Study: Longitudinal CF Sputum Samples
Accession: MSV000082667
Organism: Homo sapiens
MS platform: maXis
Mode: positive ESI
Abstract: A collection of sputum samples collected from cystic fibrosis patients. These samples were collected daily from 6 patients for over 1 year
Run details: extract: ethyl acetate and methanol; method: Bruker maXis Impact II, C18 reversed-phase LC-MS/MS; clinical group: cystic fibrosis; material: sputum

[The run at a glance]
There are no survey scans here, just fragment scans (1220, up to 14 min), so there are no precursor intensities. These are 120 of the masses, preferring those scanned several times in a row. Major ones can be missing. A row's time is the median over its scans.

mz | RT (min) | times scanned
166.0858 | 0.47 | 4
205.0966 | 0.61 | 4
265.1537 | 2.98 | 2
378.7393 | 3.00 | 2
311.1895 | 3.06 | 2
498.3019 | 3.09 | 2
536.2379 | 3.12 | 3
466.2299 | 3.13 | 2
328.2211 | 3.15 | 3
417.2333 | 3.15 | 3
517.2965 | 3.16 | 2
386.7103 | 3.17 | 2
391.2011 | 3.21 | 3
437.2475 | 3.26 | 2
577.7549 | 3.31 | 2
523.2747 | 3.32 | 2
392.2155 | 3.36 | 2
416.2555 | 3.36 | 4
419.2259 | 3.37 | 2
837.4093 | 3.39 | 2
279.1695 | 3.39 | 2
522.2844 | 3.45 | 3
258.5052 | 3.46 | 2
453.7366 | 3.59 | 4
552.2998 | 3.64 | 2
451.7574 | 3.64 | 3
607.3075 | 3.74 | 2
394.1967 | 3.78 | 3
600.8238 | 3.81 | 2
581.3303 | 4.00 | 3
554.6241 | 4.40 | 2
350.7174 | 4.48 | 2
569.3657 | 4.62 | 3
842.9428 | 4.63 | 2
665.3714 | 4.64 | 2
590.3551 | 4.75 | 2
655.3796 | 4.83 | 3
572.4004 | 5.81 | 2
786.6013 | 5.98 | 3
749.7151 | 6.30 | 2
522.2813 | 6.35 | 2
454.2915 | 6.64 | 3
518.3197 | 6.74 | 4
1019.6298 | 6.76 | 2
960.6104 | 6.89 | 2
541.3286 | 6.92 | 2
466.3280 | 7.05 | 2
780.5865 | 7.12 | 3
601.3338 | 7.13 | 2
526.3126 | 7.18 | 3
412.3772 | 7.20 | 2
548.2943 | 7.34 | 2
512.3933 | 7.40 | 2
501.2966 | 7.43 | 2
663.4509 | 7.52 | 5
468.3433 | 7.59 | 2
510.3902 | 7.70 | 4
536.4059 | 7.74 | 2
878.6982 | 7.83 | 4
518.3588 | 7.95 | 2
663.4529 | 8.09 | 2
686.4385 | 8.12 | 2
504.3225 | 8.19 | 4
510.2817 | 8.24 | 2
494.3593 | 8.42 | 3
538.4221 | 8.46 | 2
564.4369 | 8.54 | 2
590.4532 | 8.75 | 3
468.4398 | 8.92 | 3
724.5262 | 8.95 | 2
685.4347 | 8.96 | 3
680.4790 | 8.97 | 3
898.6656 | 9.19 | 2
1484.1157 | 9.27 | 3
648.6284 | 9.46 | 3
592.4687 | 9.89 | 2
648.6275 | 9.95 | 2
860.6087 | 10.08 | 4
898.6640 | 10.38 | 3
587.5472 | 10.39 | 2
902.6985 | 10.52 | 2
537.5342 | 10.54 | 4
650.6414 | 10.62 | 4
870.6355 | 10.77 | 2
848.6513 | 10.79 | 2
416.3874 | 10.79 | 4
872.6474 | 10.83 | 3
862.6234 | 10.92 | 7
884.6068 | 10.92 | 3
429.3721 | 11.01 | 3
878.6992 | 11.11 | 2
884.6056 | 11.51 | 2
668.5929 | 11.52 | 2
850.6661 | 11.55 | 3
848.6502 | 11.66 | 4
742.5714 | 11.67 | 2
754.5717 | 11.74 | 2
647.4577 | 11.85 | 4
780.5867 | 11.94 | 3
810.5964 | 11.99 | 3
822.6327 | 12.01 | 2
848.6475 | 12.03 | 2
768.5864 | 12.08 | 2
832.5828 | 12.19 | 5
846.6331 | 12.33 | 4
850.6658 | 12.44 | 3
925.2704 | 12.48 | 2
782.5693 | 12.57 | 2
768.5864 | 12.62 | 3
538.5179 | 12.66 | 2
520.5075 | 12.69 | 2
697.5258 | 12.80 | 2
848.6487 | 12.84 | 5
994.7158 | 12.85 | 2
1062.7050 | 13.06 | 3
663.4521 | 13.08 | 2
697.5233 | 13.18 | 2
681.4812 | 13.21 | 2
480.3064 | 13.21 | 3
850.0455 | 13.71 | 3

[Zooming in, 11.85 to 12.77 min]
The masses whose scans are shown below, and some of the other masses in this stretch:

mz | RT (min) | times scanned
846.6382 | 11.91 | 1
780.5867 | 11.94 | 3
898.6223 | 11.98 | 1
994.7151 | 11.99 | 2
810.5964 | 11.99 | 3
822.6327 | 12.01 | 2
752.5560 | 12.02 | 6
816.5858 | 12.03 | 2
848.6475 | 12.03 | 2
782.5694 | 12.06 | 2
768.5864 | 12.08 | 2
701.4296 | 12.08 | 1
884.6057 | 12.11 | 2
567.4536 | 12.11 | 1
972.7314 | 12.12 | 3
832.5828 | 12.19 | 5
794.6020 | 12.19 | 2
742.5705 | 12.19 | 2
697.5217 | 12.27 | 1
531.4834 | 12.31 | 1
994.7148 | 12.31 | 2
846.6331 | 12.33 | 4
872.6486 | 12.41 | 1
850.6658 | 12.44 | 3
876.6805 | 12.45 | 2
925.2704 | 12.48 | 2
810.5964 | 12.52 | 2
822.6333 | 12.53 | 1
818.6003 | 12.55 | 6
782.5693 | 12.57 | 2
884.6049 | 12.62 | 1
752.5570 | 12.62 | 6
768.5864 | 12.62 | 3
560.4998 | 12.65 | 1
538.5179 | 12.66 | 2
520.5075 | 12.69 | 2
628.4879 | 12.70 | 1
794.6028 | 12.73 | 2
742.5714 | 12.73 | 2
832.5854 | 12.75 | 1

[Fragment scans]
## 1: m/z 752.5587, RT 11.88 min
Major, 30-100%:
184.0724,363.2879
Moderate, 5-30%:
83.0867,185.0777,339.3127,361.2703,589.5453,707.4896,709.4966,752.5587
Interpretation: Composition C43H79NO7P+; not identified further. (p = 0.97).
Annotated peaks:
363.2879 C23H39O3+
752.5587 C43H79NO7P+ (precursor)

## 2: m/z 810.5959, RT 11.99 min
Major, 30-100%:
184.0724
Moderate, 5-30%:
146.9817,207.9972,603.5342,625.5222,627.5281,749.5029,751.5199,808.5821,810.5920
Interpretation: Composition C44H86NNaO8P+; not identified further. (p = 0.95).
Annotated peaks:
146.9817 C2H5NaO4P+
207.9972 C3H8NNaO6P+
603.5342 C39H71O4+
627.5281 C39H72NaO4+
751.5199 C41H77NaO8P+ (loss of C3H9N)
810.5920 C44H86NNaO8P+ (precursor)

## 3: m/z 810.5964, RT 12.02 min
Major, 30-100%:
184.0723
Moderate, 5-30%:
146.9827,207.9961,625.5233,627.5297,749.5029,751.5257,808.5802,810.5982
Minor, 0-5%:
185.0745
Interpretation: Ion C46H85NO8P+, likely [M+H]+ of C46H84NO8P; structure open. (p = 0.92).
Annotated peaks:
146.9827 C4H4O4P+
627.5297 C41H71O4+
751.5257 C43H76O8P+ (loss of C3H9N)
810.5982 C46H85NO8P+ (precursor)

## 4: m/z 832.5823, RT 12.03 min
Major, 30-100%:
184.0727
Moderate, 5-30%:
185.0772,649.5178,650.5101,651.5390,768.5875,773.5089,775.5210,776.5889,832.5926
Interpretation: Composition C46H84NNaO8P+; not identified further. Another ion of the same compound would help confirm this. (p = 0.97).
Annotated peaks:
649.5178 C43H69O4+
773.5089 C43H75NaO8P+ (loss of C3H9N)
775.5210 C43H77NaO8P+ (loss of C3H7N)

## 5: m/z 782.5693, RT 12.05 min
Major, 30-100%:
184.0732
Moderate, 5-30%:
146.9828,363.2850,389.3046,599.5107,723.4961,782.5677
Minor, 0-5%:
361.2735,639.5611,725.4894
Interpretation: Composition C42H82NNaO8P+; not identified further. (p = 0.97). Class: Glycerophospholipids.
Annotated peaks:
146.9828 C4H4O4P+
363.2850 C21H40NaO3+
389.3046 C25H41O3+
599.5107 C34H73NaO4P+
782.5677 C42H82NNaO8P+ (precursor)

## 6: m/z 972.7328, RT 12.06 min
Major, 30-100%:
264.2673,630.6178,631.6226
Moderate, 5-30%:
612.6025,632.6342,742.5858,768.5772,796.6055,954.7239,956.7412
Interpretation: [M+H]+ of Hex2Cer 42:2;O2, C54H101NO13. (p = 0.92).
Annotated peaks:
264.2673 C18H34N+
630.6178 C42H80NO2+
632.6342 C42H82NO2+
768.5772 C40H82NO12+
796.6055 C46H84O10+•
954.7239 C54H100NO12+ (loss of H2O)

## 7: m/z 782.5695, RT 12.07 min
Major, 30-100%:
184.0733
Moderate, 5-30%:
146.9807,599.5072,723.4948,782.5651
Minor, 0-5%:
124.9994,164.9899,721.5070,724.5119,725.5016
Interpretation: Composition C42H82NNaO8P+; not identified further. (p = 0.97).
Annotated peaks:
146.9807 C2H5NaO4P+
782.5651 C42H82NNaO8P+ (precursor)

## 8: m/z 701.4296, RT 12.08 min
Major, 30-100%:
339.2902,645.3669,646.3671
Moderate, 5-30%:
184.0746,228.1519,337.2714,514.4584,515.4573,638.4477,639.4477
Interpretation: Mass differences fit C4H8 to 645.3669. Formula: undetermined. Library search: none.

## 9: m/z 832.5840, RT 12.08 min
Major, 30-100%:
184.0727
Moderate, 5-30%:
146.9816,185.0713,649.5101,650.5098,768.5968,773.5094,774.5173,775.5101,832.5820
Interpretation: [M+H]+ of PC 40:7, C48H82NO8P. (p = 0.91).
Annotated peaks:
773.5094 C45H74O8P+ (loss of C3H9N)
832.5820 C48H83NO8P+ (precursor)

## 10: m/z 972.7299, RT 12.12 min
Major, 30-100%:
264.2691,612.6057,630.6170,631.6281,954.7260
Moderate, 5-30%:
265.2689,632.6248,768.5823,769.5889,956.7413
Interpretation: Probably Hex2Cer 42:2;O2, C54H101NO13, as [M+H]+.

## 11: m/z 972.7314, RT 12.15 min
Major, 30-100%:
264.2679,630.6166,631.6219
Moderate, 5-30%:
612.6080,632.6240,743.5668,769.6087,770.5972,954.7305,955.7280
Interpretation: Ion C54H102NO13+, likely [M+H]+ of C54H101NO13; structure open. (p = 0.92).
Annotated peaks:
264.2679 C18H34N+
612.6080 C42H78NO+
630.6166 C42H80NO2+
743.5668 C42H79O10+
770.5972 C40H84NO12+
955.7280 C54H101NO12+•

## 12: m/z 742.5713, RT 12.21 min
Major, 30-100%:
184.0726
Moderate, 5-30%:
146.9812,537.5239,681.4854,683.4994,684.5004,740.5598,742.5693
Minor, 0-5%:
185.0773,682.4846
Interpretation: Probably PC O-34:3, C42H80NO7P, as [M+H]+. (p = 0.77).
Annotated peaks:
537.5239 C35H69O3+
683.4994 C39H72O7P+ (loss of C3H9N)
742.5693 C42H81NO7P+ (precursor)

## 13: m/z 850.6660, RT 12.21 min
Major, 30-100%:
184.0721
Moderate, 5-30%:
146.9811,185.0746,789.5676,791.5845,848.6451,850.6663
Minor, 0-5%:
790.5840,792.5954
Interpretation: Ion C50H93NO7P+, likely [M+H]+ of C50H92NO7P; structure open. (p = 0.90) Class: Glycerophospholipids. This scan alone may not settle the call.

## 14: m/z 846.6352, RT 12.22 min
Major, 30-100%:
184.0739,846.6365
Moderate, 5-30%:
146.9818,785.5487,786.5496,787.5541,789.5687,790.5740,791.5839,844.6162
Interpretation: Best ion formula, uncertain: C50H89NO7P+.

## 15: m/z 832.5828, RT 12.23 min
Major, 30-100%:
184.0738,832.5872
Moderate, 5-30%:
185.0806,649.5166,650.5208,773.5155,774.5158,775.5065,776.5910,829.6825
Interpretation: Composition C48H83NO8P+; not identified further.

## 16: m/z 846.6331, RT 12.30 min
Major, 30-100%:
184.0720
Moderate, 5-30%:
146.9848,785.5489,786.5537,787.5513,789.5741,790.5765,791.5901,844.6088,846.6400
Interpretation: Tentatively the lipid PC O-42:7 (C50H88NO7P, [M+H]+). This scan alone may not settle the call. (p = 0.69).
Annotated peaks:
786.5537 C47H79O7P+•
789.5741 C47H82O7P+ (loss of C3H7N)
791.5901 C47H84O7P+ (loss of C3H5N)
846.6400 C50H89NO7P+ (precursor)

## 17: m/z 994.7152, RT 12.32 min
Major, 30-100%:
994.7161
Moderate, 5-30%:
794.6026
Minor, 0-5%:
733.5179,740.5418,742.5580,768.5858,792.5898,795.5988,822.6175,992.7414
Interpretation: Composition C54H101NNaO13+; not identified further. (p = 0.94). Class: Sphingolipids. Another ion of the same compound would help confirm this.
Annotated peaks:
733.5179 C41H74NaO9+
740.5418 C42H76O10+•
742.5580 C43H77NNaO7+
792.5898 C44H83NNaO9+
795.5988 C46H83O10+
994.7161 C54H101NNaO13+ (precursor)

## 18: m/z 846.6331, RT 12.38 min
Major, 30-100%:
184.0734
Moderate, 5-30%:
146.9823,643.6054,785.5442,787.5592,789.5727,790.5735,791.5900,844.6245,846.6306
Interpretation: Best ion formula, uncertain: C50H89NO7P+. (p = 0.58).
Annotated peaks:
787.5592 C47H80O7P+ (loss of C3H9N)
789.5727 C47H82O7P+ (loss of C3H7N)
790.5735 C46H81NO7P+ (loss of C4H8)
791.5900 C47H84O7P+ (loss of C3H5N)

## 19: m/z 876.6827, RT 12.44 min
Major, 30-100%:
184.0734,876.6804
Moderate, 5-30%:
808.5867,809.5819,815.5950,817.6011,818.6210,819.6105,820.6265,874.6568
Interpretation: Probably PC O-44:6, C52H94NO7P, as [M+H]+.

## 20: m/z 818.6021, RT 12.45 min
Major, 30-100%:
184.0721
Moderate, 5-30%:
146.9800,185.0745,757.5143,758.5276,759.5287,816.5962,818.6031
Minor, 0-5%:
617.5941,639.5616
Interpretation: Ion C48H85NO7P+, likely [M+H]+ of C48H84NO7P; structure open. This scan alone may not settle the call. (p = 0.77).
Annotated peaks:
759.5287 C45H76O7P+ (loss of C3H9N)

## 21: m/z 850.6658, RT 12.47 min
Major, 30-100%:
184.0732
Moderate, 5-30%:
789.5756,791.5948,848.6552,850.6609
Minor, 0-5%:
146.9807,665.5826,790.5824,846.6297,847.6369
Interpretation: Ion C50H93NO7P+, likely [M+H]+ of C50H92NO7P; structure open. (p = 0.73).
Annotated peaks:
791.5948 C47H84O7P+ (loss of C3H9N)
850.6609 C50H93NO7P+ (precursor)

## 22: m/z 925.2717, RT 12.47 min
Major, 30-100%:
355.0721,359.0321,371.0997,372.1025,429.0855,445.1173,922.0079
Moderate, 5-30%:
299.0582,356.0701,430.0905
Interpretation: Likely siloxane background ion. (p = 0.95)

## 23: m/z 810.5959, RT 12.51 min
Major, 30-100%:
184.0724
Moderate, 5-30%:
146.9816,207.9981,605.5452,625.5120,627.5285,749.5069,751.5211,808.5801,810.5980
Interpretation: Composition C44H86NNaO8P+; not identified further. (p = 0.95). Class: Glycerophospholipids.
Annotated peaks:
146.9816 C2H5NaO4P+
207.9981 C3H8NNaO6P+
627.5285 C39H72NaO4+
751.5211 C41H77NaO8P+ (loss of C3H9N)
810.5980 C44H86NNaO8P+ (precursor)

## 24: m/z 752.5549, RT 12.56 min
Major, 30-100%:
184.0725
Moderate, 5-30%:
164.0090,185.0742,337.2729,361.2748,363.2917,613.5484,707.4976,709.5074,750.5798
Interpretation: Ion C43H79NO7P+, likely [M+H]+ of C43H78NO7P; structure open. (p = 0.75).
Annotated peaks:
337.2729 C21H37O3+
361.2748 C26H35N+•
707.4976 C41H72O7P+ (loss of C2H7N)

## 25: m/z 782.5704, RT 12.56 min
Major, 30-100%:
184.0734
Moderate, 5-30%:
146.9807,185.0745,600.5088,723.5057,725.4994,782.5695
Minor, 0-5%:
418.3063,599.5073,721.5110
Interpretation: Probably PC 36:4, C44H80NO8P, as [M+H]+. This scan alone may not settle the call. (p = 0.74).
Annotated peaks:
418.3063 C22H45NO4P+
721.5110 C42H74O7P+ (loss of C2H7NO)
782.5695 C44H81NO8P+ (precursor)

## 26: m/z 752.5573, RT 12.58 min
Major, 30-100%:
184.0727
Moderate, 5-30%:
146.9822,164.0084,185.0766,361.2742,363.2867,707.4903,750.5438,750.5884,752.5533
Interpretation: Ion C43H79NO7P+, likely [M+H]+ of C43H78NO7P; structure open. (p = 0.75). Class: Glycerophospholipids.
Annotated peaks:
363.2867 C23H39O3+
752.5533 C43H79NO7P+ (precursor)

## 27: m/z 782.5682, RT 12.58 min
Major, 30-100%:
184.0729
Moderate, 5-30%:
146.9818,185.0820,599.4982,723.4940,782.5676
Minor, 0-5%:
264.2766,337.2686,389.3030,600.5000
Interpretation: Composition C42H82NNaO8P+; not identified further. (p = 0.97).
Annotated peaks:
146.9818 C2H5NaO4P+
337.2686 C19H38NaO3+
723.4940 C39H73NaO8P+ (loss of C3H9N)
782.5676 C42H82NNaO8P+ (precursor)

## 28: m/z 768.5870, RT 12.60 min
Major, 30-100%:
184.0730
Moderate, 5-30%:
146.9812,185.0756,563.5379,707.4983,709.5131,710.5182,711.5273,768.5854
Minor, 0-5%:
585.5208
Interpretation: Best ion formula, uncertain: C44H83NO7P+. This scan alone may not settle the call. (p = 0.72).
Annotated peaks:
563.5379 C37H71O3+
709.5131 C41H74O7P+ (loss of C3H9N)
711.5273 C41H76O7P+ (loss of C3H7N)
768.5854 C44H83NO7P+ (precursor)

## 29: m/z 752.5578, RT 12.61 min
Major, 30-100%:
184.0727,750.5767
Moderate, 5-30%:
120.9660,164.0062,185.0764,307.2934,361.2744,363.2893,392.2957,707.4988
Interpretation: Best ion formula, uncertain: C43H79NO7P+. This scan alone may not settle the call. (p = 0.73).
Annotated peaks:
363.2893 C23H39O3+
707.4988 C41H72O7P+ (loss of C2H7N)

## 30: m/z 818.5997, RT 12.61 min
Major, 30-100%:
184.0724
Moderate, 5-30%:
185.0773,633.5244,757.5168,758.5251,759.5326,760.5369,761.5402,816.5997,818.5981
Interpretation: Ion C48H85NO7P+, likely [M+H]+ of C48H84NO7P; structure open. This scan alone may not settle the call. (p = 0.73).
Annotated peaks:
759.5326 C45H76O7P+ (loss of C3H9N)
818.5981 C48H85NO7P+ (precursor)

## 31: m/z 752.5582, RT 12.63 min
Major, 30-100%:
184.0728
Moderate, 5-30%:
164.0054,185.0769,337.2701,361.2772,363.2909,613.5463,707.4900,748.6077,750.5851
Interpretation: Best ion formula, uncertain: C43H79NO7P+. (p = 0.83).
Annotated peaks:
363.2909 C26H37N+•

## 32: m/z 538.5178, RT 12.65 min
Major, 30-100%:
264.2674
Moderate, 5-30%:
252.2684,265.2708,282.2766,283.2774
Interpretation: Level 3: Cer 18:1;O2/16:0 | C34H67NO3 | [M+H]+. Double-bond positions are not determined.
Annotated peaks:
252.2684 C17H34N+
264.2674 C18H34N+

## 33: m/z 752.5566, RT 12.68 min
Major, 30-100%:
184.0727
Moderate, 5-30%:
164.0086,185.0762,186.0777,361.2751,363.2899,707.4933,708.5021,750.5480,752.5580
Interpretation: Best ion formula, uncertain: C43H79NO7P+. (p = 0.89). Class: Glycerophospholipids. This scan alone may not settle the call.
Annotated peaks:
361.2751 C26H35N+•
752.5580 C43H79NO7P+ (precursor)

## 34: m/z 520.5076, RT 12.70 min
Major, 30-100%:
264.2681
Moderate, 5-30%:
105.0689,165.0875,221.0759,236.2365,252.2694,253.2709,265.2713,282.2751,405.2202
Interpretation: Appears at about the same time as scan 32, and together they fit one molecule, C34H67NO3, as [M+H]+ there and [M+H-H2O]+ here. Level 3: Cer 18:1;O2/16:0 | C34H67NO3 | [M+H-H2O]+. Double-bond positions are not determined.
Annotated peaks:
105.0689 C8H9+
236.2365 C16H30N+
264.2681 C18H34N+

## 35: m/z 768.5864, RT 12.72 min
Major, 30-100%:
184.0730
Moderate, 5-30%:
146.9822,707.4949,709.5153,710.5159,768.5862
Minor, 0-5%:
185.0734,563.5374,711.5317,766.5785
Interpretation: Ion C44H83NO7P+, likely [M+H]+ of C44H82NO7P; structure open. This scan alone may not settle the call. (p = 0.71).
Annotated peaks:
709.5153 C41H74O7P+ (loss of C3H9N)
768.5862 C44H83NO7P+ (precursor)

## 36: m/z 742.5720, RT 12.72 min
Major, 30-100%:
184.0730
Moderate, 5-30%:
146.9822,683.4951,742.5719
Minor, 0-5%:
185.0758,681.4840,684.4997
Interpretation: Probably PC O-34:3, C42H80NO7P, as [M+H]+. (p = 0.77).
Annotated peaks:
683.4951 C39H72O7P+ (loss of C3H9N)
742.5719 C42H81NO7P+ (precursor)

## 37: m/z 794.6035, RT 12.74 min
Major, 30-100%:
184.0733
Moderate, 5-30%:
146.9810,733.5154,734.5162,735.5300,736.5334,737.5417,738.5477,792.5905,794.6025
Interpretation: Ion C46H85NO7P+, likely [M+H]+ of C46H84NO7P; structure open. This scan alone may not settle the call. (p = 0.78).
Annotated peaks:
735.5300 C43H76O7P+ (loss of C3H9N)
737.5417 C43H78O7P+ (loss of C3H7N)
794.6025 C46H85NO7P+ (precursor)

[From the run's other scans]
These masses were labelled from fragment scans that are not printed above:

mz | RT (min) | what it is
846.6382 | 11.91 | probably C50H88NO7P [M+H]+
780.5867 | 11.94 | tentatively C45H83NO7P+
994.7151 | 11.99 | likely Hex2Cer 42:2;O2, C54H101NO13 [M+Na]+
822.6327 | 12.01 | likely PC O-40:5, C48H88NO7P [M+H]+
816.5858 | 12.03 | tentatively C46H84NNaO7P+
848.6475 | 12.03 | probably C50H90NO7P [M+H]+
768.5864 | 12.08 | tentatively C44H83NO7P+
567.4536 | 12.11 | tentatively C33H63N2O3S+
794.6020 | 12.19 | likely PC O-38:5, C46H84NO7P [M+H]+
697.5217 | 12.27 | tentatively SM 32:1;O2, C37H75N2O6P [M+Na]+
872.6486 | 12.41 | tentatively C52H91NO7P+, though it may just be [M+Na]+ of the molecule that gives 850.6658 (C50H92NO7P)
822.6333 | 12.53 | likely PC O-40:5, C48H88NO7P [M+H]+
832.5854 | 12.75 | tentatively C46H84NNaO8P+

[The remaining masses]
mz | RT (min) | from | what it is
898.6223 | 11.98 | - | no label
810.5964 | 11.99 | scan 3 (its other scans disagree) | probably C46H84NO8P [M+H]+
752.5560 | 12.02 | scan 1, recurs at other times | C43H79NO7P+ (perhaps background, or a peak's tail)
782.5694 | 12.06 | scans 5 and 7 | C42H82NNaO8P+
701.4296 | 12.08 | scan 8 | no label
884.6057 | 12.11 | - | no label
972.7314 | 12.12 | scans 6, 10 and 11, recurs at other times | Hex2Cer 42:2;O2, C54H101NO13 [M+H]+ (perhaps background, or a peak's tail)
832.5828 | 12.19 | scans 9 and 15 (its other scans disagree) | PC 40:7, C48H82NO8P [M+H]+
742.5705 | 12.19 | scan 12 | likely PC O-34:3, C42H80NO7P [M+H]+
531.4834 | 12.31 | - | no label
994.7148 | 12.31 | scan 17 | probably C54H101NNaO13+
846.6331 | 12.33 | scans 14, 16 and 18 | tentatively PC O-42:7, C50H88NO7P [M+H]+
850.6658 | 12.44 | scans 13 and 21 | probably C50H92NO7P [M+H]+
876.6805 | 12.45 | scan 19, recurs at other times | likely PC O-44:6, C52H94NO7P [M+H]+ (perhaps background, or a peak's tail)
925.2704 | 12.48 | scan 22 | probably a siloxane background ion
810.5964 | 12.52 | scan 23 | C44H86NNaO8P+
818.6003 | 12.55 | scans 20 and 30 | probably C48H84NO7P [M+H]+
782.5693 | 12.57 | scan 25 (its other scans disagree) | likely PC 36:4, C44H80NO8P [M+H]+
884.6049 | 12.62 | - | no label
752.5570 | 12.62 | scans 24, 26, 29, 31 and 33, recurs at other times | probably C43H78NO7P [M+H]+ (perhaps background, or a peak's tail)
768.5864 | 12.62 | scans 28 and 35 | probably C44H82NO7P [M+H]+
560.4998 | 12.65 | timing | probably [M+Na]+ of the molecule that gives 538.5179 (Cer 18:1;O2/16:0)
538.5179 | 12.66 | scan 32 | Cer 18:1;O2/16:0, C34H67NO3 [M+H]+
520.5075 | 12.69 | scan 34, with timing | probably [M+H-H2O]+ of the molecule that gives 538.5179 (Cer 18:1;O2/16:0)
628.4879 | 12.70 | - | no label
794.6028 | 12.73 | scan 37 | probably C46H84NO7P [M+H]+
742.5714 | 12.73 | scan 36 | likely PC O-34:3, C42H80NO7P [M+H]+

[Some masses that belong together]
- At 12.66 min, 3 masses probably come from one molecule, Cer 18:1;O2/16:0 (C34H67NO3): 538.5179 [M+H]+, 560.4998 [M+Na]+ and 520.5075 [M+H-H2O]+.